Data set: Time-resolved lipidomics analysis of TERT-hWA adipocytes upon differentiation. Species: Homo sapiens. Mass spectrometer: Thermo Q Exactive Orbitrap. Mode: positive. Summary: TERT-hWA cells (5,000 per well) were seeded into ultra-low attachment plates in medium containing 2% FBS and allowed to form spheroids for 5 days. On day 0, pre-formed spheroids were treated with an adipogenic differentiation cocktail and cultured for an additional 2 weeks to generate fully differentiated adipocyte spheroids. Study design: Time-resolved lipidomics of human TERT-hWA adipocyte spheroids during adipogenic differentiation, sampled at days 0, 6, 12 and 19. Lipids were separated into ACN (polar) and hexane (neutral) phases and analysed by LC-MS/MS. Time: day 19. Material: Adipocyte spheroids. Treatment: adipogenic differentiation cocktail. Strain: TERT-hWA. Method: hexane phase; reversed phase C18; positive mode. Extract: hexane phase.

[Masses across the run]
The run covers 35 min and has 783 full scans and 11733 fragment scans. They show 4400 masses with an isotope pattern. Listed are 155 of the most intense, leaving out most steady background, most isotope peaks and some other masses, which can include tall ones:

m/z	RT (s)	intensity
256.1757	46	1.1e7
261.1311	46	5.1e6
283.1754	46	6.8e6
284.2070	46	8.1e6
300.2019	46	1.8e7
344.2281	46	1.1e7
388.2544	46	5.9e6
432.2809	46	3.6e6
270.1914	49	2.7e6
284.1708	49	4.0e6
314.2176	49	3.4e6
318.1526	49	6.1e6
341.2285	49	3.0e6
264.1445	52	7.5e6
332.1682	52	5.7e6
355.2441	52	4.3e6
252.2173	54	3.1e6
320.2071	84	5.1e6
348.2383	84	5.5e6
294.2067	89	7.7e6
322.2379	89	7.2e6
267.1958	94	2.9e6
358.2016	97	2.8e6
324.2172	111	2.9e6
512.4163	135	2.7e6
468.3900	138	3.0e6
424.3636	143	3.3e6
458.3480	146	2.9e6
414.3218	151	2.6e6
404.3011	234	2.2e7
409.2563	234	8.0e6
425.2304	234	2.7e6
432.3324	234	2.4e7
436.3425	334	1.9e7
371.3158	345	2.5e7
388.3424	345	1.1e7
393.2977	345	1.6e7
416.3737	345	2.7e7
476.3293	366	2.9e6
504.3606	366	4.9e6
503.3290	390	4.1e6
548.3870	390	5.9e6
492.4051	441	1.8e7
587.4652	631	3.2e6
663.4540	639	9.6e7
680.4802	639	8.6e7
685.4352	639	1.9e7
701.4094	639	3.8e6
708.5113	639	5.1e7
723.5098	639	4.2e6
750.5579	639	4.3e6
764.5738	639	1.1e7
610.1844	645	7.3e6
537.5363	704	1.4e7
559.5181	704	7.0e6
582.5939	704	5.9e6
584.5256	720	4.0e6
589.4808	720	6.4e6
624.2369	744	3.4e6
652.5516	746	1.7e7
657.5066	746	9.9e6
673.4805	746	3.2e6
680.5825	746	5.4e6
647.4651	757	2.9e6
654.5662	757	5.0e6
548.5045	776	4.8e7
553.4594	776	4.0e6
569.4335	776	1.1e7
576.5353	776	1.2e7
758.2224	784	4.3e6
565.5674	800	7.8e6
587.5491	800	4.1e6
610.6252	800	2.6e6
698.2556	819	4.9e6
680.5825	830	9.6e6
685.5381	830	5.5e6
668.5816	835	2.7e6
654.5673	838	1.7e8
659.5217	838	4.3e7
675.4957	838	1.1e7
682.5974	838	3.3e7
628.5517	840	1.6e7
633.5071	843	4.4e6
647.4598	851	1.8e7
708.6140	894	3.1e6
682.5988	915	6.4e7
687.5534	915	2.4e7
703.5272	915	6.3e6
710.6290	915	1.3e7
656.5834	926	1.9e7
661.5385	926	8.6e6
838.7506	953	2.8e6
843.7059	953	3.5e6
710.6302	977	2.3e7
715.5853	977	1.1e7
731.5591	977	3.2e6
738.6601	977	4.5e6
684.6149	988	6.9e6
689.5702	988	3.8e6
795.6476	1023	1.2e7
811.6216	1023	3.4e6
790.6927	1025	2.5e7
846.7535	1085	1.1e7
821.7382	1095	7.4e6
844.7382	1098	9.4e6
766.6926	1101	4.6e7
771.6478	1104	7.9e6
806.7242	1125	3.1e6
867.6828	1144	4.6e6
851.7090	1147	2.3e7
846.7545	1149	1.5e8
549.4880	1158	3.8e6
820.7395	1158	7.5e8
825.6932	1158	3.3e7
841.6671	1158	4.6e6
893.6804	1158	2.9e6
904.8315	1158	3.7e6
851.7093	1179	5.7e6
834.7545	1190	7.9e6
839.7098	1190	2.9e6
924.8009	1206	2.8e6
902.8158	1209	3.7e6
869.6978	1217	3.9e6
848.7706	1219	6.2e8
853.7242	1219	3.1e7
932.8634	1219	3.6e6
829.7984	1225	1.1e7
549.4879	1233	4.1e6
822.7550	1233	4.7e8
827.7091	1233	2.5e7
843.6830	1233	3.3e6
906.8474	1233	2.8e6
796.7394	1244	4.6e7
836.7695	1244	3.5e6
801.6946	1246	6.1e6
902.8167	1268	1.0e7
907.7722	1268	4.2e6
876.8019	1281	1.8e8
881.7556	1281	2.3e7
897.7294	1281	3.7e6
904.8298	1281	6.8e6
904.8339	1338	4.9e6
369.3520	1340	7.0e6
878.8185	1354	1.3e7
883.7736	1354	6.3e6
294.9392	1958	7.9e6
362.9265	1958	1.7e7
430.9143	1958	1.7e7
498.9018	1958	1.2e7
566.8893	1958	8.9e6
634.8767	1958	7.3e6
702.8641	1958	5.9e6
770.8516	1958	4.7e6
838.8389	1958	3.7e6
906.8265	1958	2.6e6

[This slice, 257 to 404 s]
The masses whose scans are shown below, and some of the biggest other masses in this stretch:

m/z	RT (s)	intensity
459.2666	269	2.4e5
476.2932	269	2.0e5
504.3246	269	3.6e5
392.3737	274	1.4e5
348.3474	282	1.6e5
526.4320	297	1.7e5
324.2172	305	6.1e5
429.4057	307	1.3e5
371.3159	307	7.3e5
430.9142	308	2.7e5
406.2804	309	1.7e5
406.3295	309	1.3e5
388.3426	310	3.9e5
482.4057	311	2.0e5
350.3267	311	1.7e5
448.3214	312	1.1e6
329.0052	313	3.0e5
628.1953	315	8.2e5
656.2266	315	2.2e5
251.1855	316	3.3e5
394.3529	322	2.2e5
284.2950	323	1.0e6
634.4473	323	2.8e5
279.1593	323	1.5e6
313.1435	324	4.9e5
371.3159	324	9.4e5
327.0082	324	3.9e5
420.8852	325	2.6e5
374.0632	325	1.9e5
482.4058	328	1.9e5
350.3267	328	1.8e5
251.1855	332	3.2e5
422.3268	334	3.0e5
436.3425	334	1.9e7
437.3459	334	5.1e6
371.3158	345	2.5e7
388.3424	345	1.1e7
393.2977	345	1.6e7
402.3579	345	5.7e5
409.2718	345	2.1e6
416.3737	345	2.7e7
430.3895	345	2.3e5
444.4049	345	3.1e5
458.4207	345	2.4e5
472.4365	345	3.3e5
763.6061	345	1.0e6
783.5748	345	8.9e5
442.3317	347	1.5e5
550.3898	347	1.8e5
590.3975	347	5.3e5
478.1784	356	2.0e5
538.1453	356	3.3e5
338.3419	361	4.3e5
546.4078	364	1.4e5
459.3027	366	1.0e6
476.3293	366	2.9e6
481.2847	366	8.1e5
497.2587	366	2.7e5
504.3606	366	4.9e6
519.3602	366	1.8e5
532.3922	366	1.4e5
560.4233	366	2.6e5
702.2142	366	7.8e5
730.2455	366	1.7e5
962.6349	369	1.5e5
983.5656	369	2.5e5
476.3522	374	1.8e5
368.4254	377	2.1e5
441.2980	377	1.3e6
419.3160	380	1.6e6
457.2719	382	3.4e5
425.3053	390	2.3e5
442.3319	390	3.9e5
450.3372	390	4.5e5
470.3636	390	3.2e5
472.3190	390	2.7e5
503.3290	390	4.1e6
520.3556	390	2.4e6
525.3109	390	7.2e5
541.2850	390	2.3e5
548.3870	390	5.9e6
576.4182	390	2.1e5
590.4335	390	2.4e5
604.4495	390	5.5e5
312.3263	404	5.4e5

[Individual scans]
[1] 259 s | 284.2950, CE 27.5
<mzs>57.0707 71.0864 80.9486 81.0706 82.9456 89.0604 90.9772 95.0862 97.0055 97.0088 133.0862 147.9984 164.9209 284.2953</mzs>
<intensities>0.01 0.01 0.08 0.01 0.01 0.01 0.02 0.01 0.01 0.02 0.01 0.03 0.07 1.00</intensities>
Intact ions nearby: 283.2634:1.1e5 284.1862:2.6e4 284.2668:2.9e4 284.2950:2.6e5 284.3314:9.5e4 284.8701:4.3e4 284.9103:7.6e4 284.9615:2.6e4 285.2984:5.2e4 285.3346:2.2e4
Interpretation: Tentative composition C18H38NO+. This spectrum alone may not be enough to confirm it.

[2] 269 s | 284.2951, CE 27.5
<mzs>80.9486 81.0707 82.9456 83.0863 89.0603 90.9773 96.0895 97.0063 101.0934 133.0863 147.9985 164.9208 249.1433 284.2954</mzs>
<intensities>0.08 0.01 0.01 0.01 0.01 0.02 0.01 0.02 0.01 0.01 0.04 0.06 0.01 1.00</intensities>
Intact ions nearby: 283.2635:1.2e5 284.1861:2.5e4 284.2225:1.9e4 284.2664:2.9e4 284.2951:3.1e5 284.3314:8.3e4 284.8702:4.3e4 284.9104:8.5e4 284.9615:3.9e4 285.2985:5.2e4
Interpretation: Tentative composition C18H38NO+. This spectrum alone may not be enough to confirm it.

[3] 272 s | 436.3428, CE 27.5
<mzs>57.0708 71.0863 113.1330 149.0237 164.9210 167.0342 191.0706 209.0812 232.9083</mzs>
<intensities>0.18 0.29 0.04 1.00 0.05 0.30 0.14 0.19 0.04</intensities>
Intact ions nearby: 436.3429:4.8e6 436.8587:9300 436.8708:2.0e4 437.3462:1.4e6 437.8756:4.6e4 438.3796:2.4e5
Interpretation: [M+NH4]+ of C26H42O4; a weak lead is Diisononyl phthalate, CC(C)CCCCCCOC(=O)c1ccccc1C(=O)OCCCCCCC(C)C or something close to it.
Annotated peaks:
- 209.0812 = C11H13O4+
- 191.0706 = C11H11O3+
- 167.0342 = C8H7O4+
- 149.0237 = C8H5O3+
- 113.1330 = C8H17+
- 71.0863 = C5H11+
- 57.0708 = C4H9+
Ranked candidates for C26H42O4 [M+NH4]+:
- 27% Diisononyl phthalate, CC(C)CCCCCCOC(=O)c1ccccc1C(=O)OCCCCCCC(C)C
- 3% 3-O-pentadecyl 1-O-propyl benzene-1,3-dicarboxylate, CCCCCCCCCCCCCCCOC(=O)c1cccc(C(=O)OCCC)c1
- 3% Dinonyl phthalate, CCCCCCCCCOC(=O)c1ccccc1C(=O)OCCCCCCCCC
- 3% Octyl decyl phthalate, CCCCCCCCCCOC(=O)c1ccccc1C(=O)OCCCCCCCC
- 64% none of these

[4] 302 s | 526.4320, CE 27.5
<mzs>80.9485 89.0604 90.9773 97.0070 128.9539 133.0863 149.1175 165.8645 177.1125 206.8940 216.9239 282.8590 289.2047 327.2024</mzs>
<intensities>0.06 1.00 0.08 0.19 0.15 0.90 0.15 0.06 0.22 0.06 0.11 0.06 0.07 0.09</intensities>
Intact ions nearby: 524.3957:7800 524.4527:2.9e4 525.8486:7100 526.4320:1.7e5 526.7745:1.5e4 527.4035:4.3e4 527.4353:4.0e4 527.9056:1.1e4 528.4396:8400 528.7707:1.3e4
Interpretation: C27H60NO8+; most likely C27H56O8 as [M+NH4]+. No structure assigned.
Annotated peaks:
- 327.2024 = C14H31O8+
- 149.1175 = C7H17O3+
Ranked candidates for C27H56O8 [M+NH4]+:
- 27% CCCCCCCCCCCCCOCCOCCOCCOCCOCCOCCOCCO
- 7% CC(C)CCCCCCCCCCOCCOCCOCCOCCOCCOCCOCCO
- 4% CCCCCCCCCCCC(C)OCCOCCOCCOCCOCCOCCOCCO (in silico)
- 62% none of these

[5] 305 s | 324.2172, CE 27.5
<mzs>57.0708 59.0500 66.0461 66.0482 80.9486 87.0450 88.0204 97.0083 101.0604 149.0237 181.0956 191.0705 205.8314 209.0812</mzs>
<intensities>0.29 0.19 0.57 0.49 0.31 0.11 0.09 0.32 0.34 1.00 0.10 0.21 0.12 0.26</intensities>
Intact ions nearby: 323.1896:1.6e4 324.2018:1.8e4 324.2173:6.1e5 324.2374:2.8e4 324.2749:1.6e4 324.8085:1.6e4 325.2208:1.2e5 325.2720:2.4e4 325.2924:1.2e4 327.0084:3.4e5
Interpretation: The ion is C18H30NO4+. Class: Benzene and substituted derivatives.
Annotated peaks:
- 209.0812 = C11H13O4+
- 149.0237 = C8H5O3+
- 101.0604 = C5H9O2+
- 87.0450 = C4H7O2+
- 59.0500 = C3H7O+
- 57.0708 = C4H9+
Ranked candidates for C18H26O4 [M+NH4]+:
- 13% 2-O-heptyl 1-O-propyl benzene-1,2-dicarboxylate, CCCCCCCOC(=O)c1ccccc1C(=O)OCCC
- 4% 2-O-heptan-2-yl 1-O-propyl benzene-1,2-dicarboxylate, CCCCCC(C)OC(=O)c1ccccc1C(=O)OCCC
- 3% 4-O-heptyl 1-O-propyl benzene-1,4-dicarboxylate, CCCCCCCOC(=O)c1ccc(C(=O)OCCC)cc1
- 80% none of these

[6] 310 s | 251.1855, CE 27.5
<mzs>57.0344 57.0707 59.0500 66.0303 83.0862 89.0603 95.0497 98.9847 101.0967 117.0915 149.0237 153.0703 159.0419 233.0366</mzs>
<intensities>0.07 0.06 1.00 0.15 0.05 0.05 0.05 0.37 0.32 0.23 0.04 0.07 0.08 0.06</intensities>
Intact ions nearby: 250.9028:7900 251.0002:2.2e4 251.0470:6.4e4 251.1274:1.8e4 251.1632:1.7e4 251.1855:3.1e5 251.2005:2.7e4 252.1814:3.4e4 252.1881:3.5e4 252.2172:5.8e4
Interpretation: C12H27O5+; most likely C12H26O5 as [M+H]+. No structure assigned.
Annotated peaks:
- 117.0915 = C6H13O2+
- 101.0967 = C6H13O+
- 95.0497 = C6H7O+
- 89.0603 = C4H9O2+
- 83.0862 = C6H11+
- 59.0500 = C3H7O+
- 57.0707 = C4H9+
- 57.0344 = C3H5O+
Ranked candidates for C12H26O5 [M+H]+:
- 31% Tetrapropylene glycol, CC(O)COC(C)COC(C)COC(C)CO
- 6% 1-[2-[2-(2-hydroxypropoxy)propoxy]propoxy]propan-2-ol, CC(O)COCC(C)OCC(C)OCC(C)O
- 5% 3-[3-[3-(3-hydroxypropoxy)propoxy]propoxy]propan-1-ol, OCCCOCCCOCCCOCCCO
- 3% CC(O)COC(C)COCC(C)OCC(C)O
- 55% none of these

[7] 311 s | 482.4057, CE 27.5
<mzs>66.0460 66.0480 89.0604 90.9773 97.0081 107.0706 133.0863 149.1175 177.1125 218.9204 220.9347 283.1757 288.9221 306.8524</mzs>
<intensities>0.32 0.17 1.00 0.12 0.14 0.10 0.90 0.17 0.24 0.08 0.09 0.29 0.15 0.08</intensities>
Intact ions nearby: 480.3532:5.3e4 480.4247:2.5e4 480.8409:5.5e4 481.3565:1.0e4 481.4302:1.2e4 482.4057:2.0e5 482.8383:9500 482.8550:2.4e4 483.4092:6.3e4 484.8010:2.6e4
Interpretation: C25H56NO7+; most likely C25H52O7 as [M+NH4]+. No structure assigned.
Annotated peaks:
- 283.1757 = C12H27O7+
- 149.1175 = C7H17O3+
- 107.0706 = C4H11O3+
Ranked candidates for C25H52O7 [M+NH4]+:
- 15% CCCCCCCCCCCCCOCCOCCOCCOCCOCCOCCO
- 5% CCCCCCCCCCCC(C)OCCOCCOCCOCCOCCOCCO (in silico)
- 80% none of these

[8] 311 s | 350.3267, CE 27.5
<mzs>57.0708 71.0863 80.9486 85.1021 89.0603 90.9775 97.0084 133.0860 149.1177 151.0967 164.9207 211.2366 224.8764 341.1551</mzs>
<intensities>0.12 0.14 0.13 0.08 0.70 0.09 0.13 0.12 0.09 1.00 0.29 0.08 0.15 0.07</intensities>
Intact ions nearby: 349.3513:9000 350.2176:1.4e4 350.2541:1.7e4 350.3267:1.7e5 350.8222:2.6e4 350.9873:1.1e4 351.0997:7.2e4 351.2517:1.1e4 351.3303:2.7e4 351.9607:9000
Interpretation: C19H44NO4+; most likely C19H40O4 as [M+NH4]+. No structure assigned.
Annotated peaks:
- 151.0967 = C6H15O4+
- 149.1177 = C7H17O3+
- 85.1021 = C6H13+
- 71.0863 = C5H11+
- 57.0708 = C4H9+
Ranked candidates for C19H40O4 [M+NH4]+:
- 49% 2-[2-(2-tridecoxyethoxy)ethoxy]ethanol, CCCCCCCCCCCCCOCCOCCOCCO
- 5% 2-[2-(2-tridecan-2-yloxyethoxy)ethoxy]ethanol, CCCCCCCCCCCC(C)OCCOCCOCCO
- 46% none of these

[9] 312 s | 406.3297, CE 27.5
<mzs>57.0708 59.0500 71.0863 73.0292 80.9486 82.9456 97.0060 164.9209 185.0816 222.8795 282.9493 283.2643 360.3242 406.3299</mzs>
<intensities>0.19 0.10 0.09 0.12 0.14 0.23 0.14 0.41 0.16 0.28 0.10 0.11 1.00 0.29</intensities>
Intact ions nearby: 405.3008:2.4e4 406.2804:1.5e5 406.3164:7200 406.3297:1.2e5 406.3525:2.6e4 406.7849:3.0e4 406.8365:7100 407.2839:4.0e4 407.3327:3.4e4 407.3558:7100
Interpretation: The ion is C23H45NNaO3+. Another ion of the same compound would help confirm this.
Annotated peaks:
- 406.3299 = precursor
- 360.3242 = C22H43NNaO+
- 283.2643 = C18H35O2+
- 73.0292 = C3H5O2+
- 71.0863 = C5H11+
- 59.0500 = C3H7O+
- 57.0708 = C4H9+

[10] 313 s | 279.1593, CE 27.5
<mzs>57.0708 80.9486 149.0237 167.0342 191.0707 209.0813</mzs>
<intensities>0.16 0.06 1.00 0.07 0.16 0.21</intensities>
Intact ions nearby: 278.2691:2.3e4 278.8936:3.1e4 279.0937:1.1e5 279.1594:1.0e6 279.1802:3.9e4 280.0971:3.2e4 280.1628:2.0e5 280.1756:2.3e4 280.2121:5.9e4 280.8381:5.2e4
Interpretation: C16H23O4+; most likely C16H22O4 as [M+H]+. No structure assigned.
Annotated peaks:
- 209.0813 = C11H13O4+
- 191.0707 = C11H11O3+
- 167.0342 = C8H7O4+
- 149.0237 = C8H5O3+
- 57.0708 = C4H9+
Ranked candidates for C16H22O4 [M+H]+:
- 6% 2-O-pentan-2-yl 1-O-propyl benzene-1,2-dicarboxylate, CCCOC(=O)c1ccccc1C(=O)OC(C)CCC
- 4% Dibutyl phthalate, CCCCOC(=O)c1ccccc1C(=O)OCCCC
- 3% Diisobutyl phthalate, CC(C)COC(=O)c1ccccc1C(=O)OCC(C)C
- 87% none of these

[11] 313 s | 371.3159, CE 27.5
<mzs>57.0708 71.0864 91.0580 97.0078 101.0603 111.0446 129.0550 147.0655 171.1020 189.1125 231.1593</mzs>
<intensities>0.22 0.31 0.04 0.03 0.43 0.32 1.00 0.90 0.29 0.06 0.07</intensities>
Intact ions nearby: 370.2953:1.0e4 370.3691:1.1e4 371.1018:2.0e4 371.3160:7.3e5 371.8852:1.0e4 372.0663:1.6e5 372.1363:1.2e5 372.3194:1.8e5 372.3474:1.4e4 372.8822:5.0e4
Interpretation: C22H42O4, [M+H]+: Di(2-ethylhexyl) adipate or an isomer (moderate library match). C(CCCC(=O)OCC(CC)CCCC)C(=O)OCC(CC)CCCC.
Annotated peaks:
- 147.0655 = C6H11O4+
- 129.0550 = C6H9O3+
- 111.0446 = C6H7O2+
- 101.0603 = C5H9O2+
- 71.0864 = C5H11+
- 57.0708 = C4H9+

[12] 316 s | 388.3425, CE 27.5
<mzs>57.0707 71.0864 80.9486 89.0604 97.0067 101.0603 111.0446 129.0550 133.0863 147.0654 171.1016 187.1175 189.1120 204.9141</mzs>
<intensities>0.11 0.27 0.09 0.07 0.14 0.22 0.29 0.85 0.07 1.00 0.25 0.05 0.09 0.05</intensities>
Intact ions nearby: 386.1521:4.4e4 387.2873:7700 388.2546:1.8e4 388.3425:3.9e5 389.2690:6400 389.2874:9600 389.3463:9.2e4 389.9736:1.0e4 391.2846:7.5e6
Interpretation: [M+NH4]+ of C22H42O4: Di(2-ethylhexyl) adipate, CCCCC(CC)COC(=O)CCCCC(=O)OCC(CC)CCCC.
Annotated peaks:
- 189.1120 = C9H17O4+
- 171.1016 = C9H15O3+
- 147.0654 = C6H11O4+
- 129.0550 = C6H9O3+
- 111.0446 = C6H7O2+
- 101.0603 = C5H9O2+
- 71.0864 = C5H11+
- 57.0707 = C4H9+ from *CCCC
Ranked candidates for C22H42O4 [M+NH4]+:
- 90% Di(2-ethylhexyl) adipate, CCCCC(CC)COC(=O)CCCCC(=O)OCC(CC)CCCC
- 10% none of these

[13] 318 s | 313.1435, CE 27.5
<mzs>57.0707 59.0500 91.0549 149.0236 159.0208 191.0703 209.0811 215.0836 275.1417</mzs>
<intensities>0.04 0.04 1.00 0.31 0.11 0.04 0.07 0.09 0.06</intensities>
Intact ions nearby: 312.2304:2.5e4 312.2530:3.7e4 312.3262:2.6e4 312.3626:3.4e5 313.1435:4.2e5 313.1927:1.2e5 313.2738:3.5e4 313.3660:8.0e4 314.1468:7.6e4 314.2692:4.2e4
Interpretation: Likely Benzyl butyl phthalate, CCCCOC(=O)c1ccccc1C(=O)OCc1ccccc1 or a close isomer (C19H20O4, [M+H]+). Class: Benzene and substituted derivatives.
Annotated peaks:
- 209.0811 = C11H13O4+
- 191.0703 = C11H11O3+
- 149.0236 = C8H5O3+
- 91.0549 = C7H7+

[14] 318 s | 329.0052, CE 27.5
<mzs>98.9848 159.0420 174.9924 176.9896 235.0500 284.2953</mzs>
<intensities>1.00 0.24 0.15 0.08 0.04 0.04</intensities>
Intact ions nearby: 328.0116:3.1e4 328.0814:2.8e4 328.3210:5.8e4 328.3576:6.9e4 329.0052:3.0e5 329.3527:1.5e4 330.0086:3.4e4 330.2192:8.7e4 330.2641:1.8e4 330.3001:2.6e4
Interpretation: Tentative composition C9H19Cl3O4P+. What was isolated is the M+2 isotope of that ion.

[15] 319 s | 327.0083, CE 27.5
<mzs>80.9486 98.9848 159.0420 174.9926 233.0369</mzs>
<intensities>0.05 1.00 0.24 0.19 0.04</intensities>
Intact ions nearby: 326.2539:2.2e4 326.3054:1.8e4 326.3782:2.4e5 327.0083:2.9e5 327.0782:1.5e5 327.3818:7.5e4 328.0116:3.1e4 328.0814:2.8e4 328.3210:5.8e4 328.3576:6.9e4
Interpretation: Tentative composition C9H19Cl3O4P+.

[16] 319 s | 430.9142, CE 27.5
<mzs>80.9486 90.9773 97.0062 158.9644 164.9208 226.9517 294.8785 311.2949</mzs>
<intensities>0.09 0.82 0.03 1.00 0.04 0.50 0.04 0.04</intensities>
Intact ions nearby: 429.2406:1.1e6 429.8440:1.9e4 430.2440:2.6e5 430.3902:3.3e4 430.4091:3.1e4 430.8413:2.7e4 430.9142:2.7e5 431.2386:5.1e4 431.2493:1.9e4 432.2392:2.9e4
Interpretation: Reads as salt cluster ion.

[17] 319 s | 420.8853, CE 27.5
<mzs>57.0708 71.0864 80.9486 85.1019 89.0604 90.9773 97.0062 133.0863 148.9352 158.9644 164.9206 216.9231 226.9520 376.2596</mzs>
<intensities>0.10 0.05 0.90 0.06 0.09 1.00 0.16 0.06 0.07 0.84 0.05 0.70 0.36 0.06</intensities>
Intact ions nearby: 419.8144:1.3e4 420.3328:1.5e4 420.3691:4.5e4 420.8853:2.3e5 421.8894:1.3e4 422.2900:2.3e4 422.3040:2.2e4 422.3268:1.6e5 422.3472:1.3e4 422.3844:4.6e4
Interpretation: Reads as inorganic or metal-containing ion.

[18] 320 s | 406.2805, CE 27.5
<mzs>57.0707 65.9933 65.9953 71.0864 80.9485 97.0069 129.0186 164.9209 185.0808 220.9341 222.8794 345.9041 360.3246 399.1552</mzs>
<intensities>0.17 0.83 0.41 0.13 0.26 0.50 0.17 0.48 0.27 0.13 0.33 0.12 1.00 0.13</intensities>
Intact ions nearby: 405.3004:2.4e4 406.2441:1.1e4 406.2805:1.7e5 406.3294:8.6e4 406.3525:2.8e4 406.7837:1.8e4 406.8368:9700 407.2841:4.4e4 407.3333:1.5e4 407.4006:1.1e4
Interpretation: Tentative composition C20H40NO7+. This spectrum alone may not be enough to confirm it. Much of the strong signal is not assigned to this ion.

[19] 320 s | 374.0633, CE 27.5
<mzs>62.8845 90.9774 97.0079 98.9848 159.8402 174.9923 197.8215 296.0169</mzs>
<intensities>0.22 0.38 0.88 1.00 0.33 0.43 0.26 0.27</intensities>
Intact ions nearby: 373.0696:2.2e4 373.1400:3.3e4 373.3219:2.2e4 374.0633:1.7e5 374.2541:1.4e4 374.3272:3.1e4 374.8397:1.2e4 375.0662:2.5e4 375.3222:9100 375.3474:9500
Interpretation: Reads as inorganic or metal-containing ion. This scan alone may not settle the call.

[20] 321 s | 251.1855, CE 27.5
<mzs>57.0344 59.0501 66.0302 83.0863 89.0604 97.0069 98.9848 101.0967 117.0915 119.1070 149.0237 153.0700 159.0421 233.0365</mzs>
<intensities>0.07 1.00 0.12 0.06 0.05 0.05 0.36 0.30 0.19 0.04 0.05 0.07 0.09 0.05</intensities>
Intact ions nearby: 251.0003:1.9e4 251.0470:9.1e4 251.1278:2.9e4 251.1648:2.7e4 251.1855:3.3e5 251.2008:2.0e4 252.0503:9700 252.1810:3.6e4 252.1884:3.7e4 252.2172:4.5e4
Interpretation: C12H27O5+; most likely C12H26O5 as [M+H]+. No structure assigned.
Annotated peaks:
- 117.0915 = C6H13O2+
- 101.0967 = C6H13O+
- 89.0604 = C4H9O2+
- 83.0863 = C6H11+
- 59.0501 = C3H7O+
- 57.0344 = C3H5O+
Ranked candidates for C12H26O5 [M+H]+:
- 31% Tetrapropylene glycol, CC(O)COC(C)COC(C)COC(C)CO
- 6% 1-[2-[2-(2-hydroxypropoxy)propoxy]propoxy]propan-2-ol, CC(O)COCC(C)OCC(C)OCC(C)O
- 5% 3-[3-[3-(3-hydroxypropoxy)propoxy]propoxy]propan-1-ol, OCCCOCCCOCCCOCCCO
- 3% CC(O)COC(C)COCC(C)OCC(C)O
- 55% none of these

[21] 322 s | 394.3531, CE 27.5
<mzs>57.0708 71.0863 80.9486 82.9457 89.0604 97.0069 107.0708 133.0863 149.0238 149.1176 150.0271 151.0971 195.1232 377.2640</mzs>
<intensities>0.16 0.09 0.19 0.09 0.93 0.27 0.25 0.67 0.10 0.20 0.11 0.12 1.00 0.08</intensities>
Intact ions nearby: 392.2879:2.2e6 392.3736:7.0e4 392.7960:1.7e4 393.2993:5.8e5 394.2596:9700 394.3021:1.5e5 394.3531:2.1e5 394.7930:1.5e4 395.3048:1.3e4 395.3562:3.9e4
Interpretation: C21H48NO5+; most likely C21H44O5 as [M+NH4]+. No structure assigned. Class: Organooxygen compounds.
Annotated peaks:
- 195.1232 = C8H19O5+
- 151.0971 = C6H15O4+
- 149.1176 = C7H17O3+
- 107.0708 = C4H11O3+
- 71.0863 = C5H11+
- 57.0708 = C4H9+
Ranked candidates for C21H44O5 [M+NH4]+:
- 13% 2-[2-[2-(2-tridecoxyethoxy)ethoxy]ethoxy]ethanol, CCCCCCCCCCCCCOCCOCCOCCOCCO
- 6% 2-[2-[2-(2-tridecan-7-yloxyethoxy)ethoxy]ethoxy]ethanol, CCCCCCC(CCCCCC)OCCOCCOCCOCCO
- 4% CCCCCCCCCCCC(C)OCCOCCOCCOCCO (in silico)
- 77% none of these

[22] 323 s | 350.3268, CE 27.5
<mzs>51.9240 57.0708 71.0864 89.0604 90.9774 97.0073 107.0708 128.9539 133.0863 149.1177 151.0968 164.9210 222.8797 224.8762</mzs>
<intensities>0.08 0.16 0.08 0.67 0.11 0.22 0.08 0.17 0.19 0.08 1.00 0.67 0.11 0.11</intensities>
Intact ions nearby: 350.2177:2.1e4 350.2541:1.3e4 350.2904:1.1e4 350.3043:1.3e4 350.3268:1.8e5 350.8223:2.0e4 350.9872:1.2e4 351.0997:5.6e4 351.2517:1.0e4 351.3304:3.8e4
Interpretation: C19H44NO4+; most likely C19H40O4 as [M+NH4]+. No structure assigned.
Annotated peaks:
- 151.0968 = C6H15O4+
- 149.1177 = C7H17O3+
- 107.0708 = C4H11O3+
- 71.0864 = C5H11+
- 57.0708 = C4H9+
Ranked candidates for C19H40O4 [M+NH4]+:
- 49% 2-[2-(2-tridecoxyethoxy)ethoxy]ethanol, CCCCCCCCCCCCCOCCOCCOCCO
- 5% 2-[2-(2-tridecan-2-yloxyethoxy)ethoxy]ethanol, CCCCCCCCCCCC(C)OCCOCCOCCO
- 46% none of these

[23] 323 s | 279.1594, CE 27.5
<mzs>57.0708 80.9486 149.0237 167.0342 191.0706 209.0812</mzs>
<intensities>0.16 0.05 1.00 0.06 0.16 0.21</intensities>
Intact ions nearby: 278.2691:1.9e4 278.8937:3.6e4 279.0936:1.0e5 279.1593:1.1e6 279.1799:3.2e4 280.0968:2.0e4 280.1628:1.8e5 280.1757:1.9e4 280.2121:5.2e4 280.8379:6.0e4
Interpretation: C16H23O4+; most likely C16H22O4 as [M+H]+. No structure assigned. Class: Benzene and substituted derivatives.
Annotated peaks:
- 209.0812 = C11H13O4+
- 191.0706 = C11H11O3+
- 167.0342 = C8H7O4+
- 149.0237 = C8H5O3+
- 57.0708 = C4H9+
Ranked candidates for C16H22O4 [M+H]+:
- 6% 2-O-pentan-2-yl 1-O-propyl benzene-1,2-dicarboxylate, CCCOC(=O)c1ccccc1C(=O)OC(C)CCC
- 4% Dibutyl phthalate, CCCCOC(=O)c1ccccc1C(=O)OCCCC
- 3% Diisobutyl phthalate, CC(C)COC(=O)c1ccccc1C(=O)OCC(C)C
- 87% none of these

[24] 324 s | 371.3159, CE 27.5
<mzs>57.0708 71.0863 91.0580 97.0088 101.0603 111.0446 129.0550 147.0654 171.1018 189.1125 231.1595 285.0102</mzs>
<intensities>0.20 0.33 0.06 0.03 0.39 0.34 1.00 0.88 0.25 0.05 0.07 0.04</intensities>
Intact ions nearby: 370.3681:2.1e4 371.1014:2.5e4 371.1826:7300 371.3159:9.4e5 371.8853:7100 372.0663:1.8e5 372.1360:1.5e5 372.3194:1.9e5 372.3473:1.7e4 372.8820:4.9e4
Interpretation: Formula C22H42O4, ion [M+H]+. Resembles Di(2-ethylhexyl) adipate (CCCCC(CC)COC(=O)CCCCC(=O)OCC(CC)CCCC) but not peak for peak; possibly an isomer.
Annotated peaks:
- 147.0654 = C6H11O4+
- 129.0550 = C6H9O3+
- 111.0446 = C6H7O2+
- 101.0603 = C5H9O2+
- 71.0863 = C5H11+
- 57.0708 = C4H9+

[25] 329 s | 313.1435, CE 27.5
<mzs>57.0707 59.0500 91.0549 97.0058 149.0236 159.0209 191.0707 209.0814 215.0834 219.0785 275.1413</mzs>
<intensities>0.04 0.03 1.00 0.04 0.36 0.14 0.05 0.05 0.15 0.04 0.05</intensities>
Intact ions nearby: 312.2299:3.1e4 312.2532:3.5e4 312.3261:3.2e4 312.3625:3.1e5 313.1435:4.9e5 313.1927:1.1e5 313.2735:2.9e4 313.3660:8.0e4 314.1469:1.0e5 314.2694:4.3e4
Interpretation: The ion is C19H21O4+. Class: Benzene and substituted derivatives. May be an in-source fragment.
Annotated peaks:
- 209.0814 = C11H13O4+
- 191.0707 = C11H11O3+
- 149.0236 = C8H5O3+
- 91.0549 = C7H7+

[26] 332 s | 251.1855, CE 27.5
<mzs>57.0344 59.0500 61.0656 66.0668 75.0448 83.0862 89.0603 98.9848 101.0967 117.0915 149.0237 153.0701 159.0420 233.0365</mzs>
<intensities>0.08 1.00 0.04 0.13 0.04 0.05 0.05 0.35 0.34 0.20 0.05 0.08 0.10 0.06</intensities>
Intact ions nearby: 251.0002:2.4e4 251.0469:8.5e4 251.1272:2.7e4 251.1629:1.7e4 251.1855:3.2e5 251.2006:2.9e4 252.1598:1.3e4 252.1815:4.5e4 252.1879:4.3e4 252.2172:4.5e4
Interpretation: C12H27O5+; most likely C12H26O5 as [M+H]+. No structure assigned. Class: Organooxygen compounds.
Annotated peaks:
- 117.0915 = C6H13O2+
- 101.0967 = C6H13O+
- 89.0603 = C4H9O2+
- 83.0862 = C6H11+
- 75.0448 = C3H7O2+
- 59.0500 = C3H7O+
- 57.0344 = C3H5O+
Ranked candidates for C12H26O5 [M+H]+:
- 31% Tetrapropylene glycol, CC(O)COC(C)COC(C)COC(C)CO
- 6% 1-[2-[2-(2-hydroxypropoxy)propoxy]propoxy]propan-2-ol, CC(O)COCC(C)OCC(C)OCC(C)O
- 5% 3-[3-[3-(3-hydroxypropoxy)propoxy]propoxy]propan-1-ol, OCCCOCCCOCCCOCCCO
- 3% CC(O)COC(C)COCC(C)OCC(C)O
- 55% none of these

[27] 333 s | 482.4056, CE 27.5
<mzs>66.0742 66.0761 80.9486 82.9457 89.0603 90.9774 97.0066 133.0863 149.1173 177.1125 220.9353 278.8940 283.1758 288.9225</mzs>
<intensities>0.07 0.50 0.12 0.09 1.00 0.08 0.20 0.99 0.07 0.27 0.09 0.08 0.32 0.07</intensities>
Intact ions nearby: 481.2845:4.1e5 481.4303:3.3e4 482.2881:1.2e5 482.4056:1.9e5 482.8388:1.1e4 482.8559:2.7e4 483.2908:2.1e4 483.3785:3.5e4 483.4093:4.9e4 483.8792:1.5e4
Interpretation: C25H56NO7+; most likely C25H52O7 as [M+NH4]+. No structure assigned.
Annotated peaks:
- 283.1758 = C12H27O7+
- 149.1173 = C7H17O3+
Ranked candidates for C25H52O7 [M+NH4]+:
- 12% CCCCCCCCCCCCCOCCOCCOCCOCCOCCOCCO
- 6% CCCCCCCCCCCC(C)OCCOCCOCCOCCOCCOCCO (in silico)
- 82% none of these

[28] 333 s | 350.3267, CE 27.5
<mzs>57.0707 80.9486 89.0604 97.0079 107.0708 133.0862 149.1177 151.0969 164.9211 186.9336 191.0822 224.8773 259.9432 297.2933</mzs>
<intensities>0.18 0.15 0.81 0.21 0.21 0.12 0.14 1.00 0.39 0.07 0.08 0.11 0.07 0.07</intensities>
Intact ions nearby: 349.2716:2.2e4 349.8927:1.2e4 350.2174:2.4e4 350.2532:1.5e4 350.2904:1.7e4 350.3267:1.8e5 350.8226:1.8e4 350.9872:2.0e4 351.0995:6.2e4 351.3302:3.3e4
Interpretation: C19H44NO4+; most likely C19H40O4 as [M+NH4]+. No structure assigned.
Annotated peaks:
- 151.0969 = C6H15O4+
- 149.1177 = C7H17O3+
- 107.0708 = C4H11O3+
- 57.0707 = C4H9+
Ranked candidates for C19H40O4 [M+NH4]+:
- 49% 2-[2-(2-tridecoxyethoxy)ethoxy]ethanol, CCCCCCCCCCCCCOCCOCCOCCO
- 5% 2-[2-(2-tridecan-2-yloxyethoxy)ethoxy]ethanol, CCCCCCCCCCCC(C)OCCOCCOCCO
- 46% none of these

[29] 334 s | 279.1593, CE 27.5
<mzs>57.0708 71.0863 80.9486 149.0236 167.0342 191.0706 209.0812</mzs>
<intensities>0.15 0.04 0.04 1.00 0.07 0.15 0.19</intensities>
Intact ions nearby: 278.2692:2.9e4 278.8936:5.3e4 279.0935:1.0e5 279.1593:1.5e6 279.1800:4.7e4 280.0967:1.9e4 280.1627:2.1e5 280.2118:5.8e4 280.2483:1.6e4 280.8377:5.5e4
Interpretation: C16H23O4+; most likely C16H22O4 as [M+H]+. No structure assigned. Class: Benzene and substituted derivatives.
Annotated peaks:
- 209.0812 = C11H13O4+
- 191.0706 = C11H11O3+
- 167.0342 = C8H7O4+
- 149.0236 = C8H5O3+
- 57.0708 = C4H9+
Ranked candidates for C16H22O4 [M+H]+:
- 6% 2-O-pentan-2-yl 1-O-propyl benzene-1,2-dicarboxylate, CCCOC(=O)c1ccccc1C(=O)OC(C)CCC
- 4% Dibutyl phthalate, CCCCOC(=O)c1ccccc1C(=O)OCCCC
- 3% Diisobutyl phthalate, CC(C)COC(=O)c1ccccc1C(=O)OCC(C)C
- 87% none of these

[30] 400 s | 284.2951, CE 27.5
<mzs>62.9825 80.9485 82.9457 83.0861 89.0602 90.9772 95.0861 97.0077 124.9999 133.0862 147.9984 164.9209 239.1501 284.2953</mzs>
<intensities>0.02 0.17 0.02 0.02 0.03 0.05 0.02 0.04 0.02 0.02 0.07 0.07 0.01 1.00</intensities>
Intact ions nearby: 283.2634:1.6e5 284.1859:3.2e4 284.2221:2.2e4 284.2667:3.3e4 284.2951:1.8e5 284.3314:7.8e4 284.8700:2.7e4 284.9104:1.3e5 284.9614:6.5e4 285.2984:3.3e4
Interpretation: Tentative composition C18H38NO+. This spectrum alone may not be enough to confirm it. The spectrum may be mixed.

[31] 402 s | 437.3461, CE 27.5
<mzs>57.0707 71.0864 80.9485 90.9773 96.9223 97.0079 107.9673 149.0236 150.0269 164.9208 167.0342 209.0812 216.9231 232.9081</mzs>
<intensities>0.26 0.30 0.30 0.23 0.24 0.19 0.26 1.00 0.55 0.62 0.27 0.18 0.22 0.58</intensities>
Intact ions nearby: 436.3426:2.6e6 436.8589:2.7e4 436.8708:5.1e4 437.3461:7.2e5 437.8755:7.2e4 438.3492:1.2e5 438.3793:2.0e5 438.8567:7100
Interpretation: The ion is C26H46NO4+. What was isolated is the M+1 isotope of that ion.

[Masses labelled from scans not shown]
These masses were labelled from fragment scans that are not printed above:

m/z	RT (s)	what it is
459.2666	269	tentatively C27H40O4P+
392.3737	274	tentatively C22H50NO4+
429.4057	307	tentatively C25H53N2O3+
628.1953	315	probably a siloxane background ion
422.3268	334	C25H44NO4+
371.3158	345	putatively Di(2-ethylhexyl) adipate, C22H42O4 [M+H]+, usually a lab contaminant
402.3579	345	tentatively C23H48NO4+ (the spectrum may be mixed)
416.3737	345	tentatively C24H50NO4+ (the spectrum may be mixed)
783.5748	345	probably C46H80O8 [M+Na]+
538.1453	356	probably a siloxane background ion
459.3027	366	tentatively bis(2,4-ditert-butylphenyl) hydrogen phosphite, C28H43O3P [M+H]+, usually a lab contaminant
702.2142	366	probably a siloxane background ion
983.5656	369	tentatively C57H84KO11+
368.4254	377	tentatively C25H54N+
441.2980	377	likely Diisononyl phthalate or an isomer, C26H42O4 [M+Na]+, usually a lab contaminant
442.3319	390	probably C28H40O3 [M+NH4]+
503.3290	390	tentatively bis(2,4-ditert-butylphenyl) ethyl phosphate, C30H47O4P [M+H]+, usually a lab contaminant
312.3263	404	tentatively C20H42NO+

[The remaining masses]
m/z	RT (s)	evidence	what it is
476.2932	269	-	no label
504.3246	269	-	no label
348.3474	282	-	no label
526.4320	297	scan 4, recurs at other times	probably C27H56O8 [M+NH4]+ (perhaps background, or a peak's tail)
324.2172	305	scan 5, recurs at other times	C18H30NO4+ (perhaps background, or a peak's tail)
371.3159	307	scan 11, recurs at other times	tentatively Di(2-ethylhexyl) adipate or an isomer, C22H42O4 [M+H]+, usually a lab contaminant (perhaps background, or a peak's tail)
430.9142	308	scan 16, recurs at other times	probably a salt cluster ion (perhaps background, or a peak's tail)
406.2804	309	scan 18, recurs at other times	tentatively C20H40NO7+ (the spectrum may be mixed) (perhaps background, or a peak's tail)
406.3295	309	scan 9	probably C23H45NNaO3+
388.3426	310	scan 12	Di(2-ethylhexyl) adipate, C22H42O4 [M+NH4]+, usually a lab contaminant
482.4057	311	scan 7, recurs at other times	probably C25H52O7 [M+NH4]+ (perhaps background, or a peak's tail)
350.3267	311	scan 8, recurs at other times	probably C19H40O4 [M+NH4]+ (perhaps background, or a peak's tail)
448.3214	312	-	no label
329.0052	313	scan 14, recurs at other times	perhaps an isotope peak of C9H19Cl3O4P+ (perhaps background, or a peak's tail)
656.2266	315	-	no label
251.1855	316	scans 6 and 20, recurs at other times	probably C12H26O5 [M+H]+ (perhaps background, or a peak's tail)
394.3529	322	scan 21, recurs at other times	probably C21H44O5 [M+NH4]+ (perhaps background, or a peak's tail)
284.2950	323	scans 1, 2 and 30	tentatively C18H38NO+
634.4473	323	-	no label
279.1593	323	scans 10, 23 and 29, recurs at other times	probably C16H22O4 [M+H]+ (perhaps background, or a peak's tail)
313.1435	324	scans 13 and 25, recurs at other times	likely Benzyl butyl phthalate or an isomer, C19H20O4 [M+H]+, usually a lab contaminant (perhaps background, or a peak's tail)
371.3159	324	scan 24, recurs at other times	tentatively Di(2-ethylhexyl) adipate or an isomer, C22H42O4 [M+H]+, usually a lab contaminant (perhaps background, or a peak's tail)
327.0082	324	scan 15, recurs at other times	tentatively C9H19Cl3O4P+ (perhaps background, or a peak's tail)
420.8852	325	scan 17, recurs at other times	probably an inorganic or metal-containing ion (perhaps background, or a peak's tail)
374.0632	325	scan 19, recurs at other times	probably an inorganic or metal-containing ion (perhaps background, or a peak's tail)
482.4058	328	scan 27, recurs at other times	probably C25H52O7 [M+NH4]+ (perhaps background, or a peak's tail)
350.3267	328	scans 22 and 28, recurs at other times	probably C19H40O4 [M+NH4]+ (perhaps background, or a peak's tail)
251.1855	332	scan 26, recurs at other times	probably C12H26O5 [M+H]+ (perhaps background, or a peak's tail)
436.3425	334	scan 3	tentatively Diisononyl phthalate or an isomer, C26H42O4 [M+NH4]+, usually a lab contaminant
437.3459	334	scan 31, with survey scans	probably an isotope peak of 436.3425
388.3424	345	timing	probably [M+NH4]+ of the molecule that gives 371.3158 (putatively Di(2-ethylhexyl) adipate), usually a lab contaminant
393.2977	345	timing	probably [M+Na]+ of the molecule that gives 371.3158 (putatively Di(2-ethylhexyl) adipate), usually a lab contaminant
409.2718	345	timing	probably [M+K]+ of the molecule that gives 371.3158 (putatively Di(2-ethylhexyl) adipate), usually a lab contaminant
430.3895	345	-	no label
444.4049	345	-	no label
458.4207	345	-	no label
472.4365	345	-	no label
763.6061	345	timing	probably [2M+Na]+ of the molecule that gives 371.3158 (putatively Di(2-ethylhexyl) adipate), usually a lab contaminant
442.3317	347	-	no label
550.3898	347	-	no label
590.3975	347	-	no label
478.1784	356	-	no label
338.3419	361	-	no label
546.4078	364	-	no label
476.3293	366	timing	probably [M+NH4]+ of the molecule that gives 459.3027 (C28H43O3P), usually a lab contaminant
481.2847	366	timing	probably [M+Na]+ of the molecule that gives 459.3027 (C28H43O3P), usually a lab contaminant
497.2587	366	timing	probably [M+K]+ of the molecule that gives 459.3027 (C28H43O3P), usually a lab contaminant
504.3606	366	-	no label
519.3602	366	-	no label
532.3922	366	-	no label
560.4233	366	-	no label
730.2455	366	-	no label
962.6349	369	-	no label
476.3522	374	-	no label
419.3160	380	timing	probably [M+H]+ of the molecule that gives 441.2980 (likely Diisononyl phthalate or an isomer), usually a lab contaminant
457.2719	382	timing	probably [M+K]+ of the molecule that gives 441.2980 (likely Diisononyl phthalate or an isomer), usually a lab contaminant
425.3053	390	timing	probably [M+H]+ of the molecule that gives 442.3319 (C28H40O3)
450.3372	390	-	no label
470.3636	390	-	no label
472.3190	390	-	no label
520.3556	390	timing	probably [M+NH4]+ of the molecule that gives 503.3290 (tentatively bis(2,4-ditert-butylphenyl) ethyl phosphate), usually a lab contaminant
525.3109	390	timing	probably [M+Na]+ of the molecule that gives 503.3290 (tentatively bis(2,4-ditert-butylphenyl) ethyl phosphate), usually a lab contaminant
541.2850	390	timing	probably [M+K]+ of the molecule that gives 503.3290 (tentatively bis(2,4-ditert-butylphenyl) ethyl phosphate), usually a lab contaminant
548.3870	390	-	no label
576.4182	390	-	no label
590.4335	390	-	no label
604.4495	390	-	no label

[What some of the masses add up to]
- At 345 s, 5 masses probably come from one molecule, putatively Di(2-ethylhexyl) adipate (C22H42O4), usually a lab contaminant: 371.3158 [M+H]+, 393.2977 [M+Na]+, 388.3424 [M+NH4]+, 409.2718 [M+K]+ and 763.6061 [2M+Na]+.
- At 366 s, 4 masses probably come from one molecule, tentatively bis(2,4-ditert-butylphenyl) hydrogen phosphite (C28H43O3P), usually a lab contaminant: 459.3027 [M+H]+, 481.2847 [M+Na]+, 476.3293 [M+NH4]+ and 497.2587 [M+K]+.
- At 377 s, 3 masses probably come from one molecule, likely Diisononyl phthalate or an isomer (C26H42O4), usually a lab contaminant: 441.2980 [M+Na]+, 419.3160 [M+H]+ and 457.2719 [M+K]+.
- At 390 s, 4 masses probably come from one molecule, tentatively bis(2,4-ditert-butylphenyl) ethyl phosphate (C30H47O4P), usually a lab contaminant: 503.3290 [M+H]+, 525.3109 [M+Na]+, 520.3556 [M+NH4]+ and 541.2850 [M+K]+.
- At 390 s, 2 masses probably come from one molecule, C28H40O3: 442.3319 [M+NH4]+ and 425.3053 [M+H]+.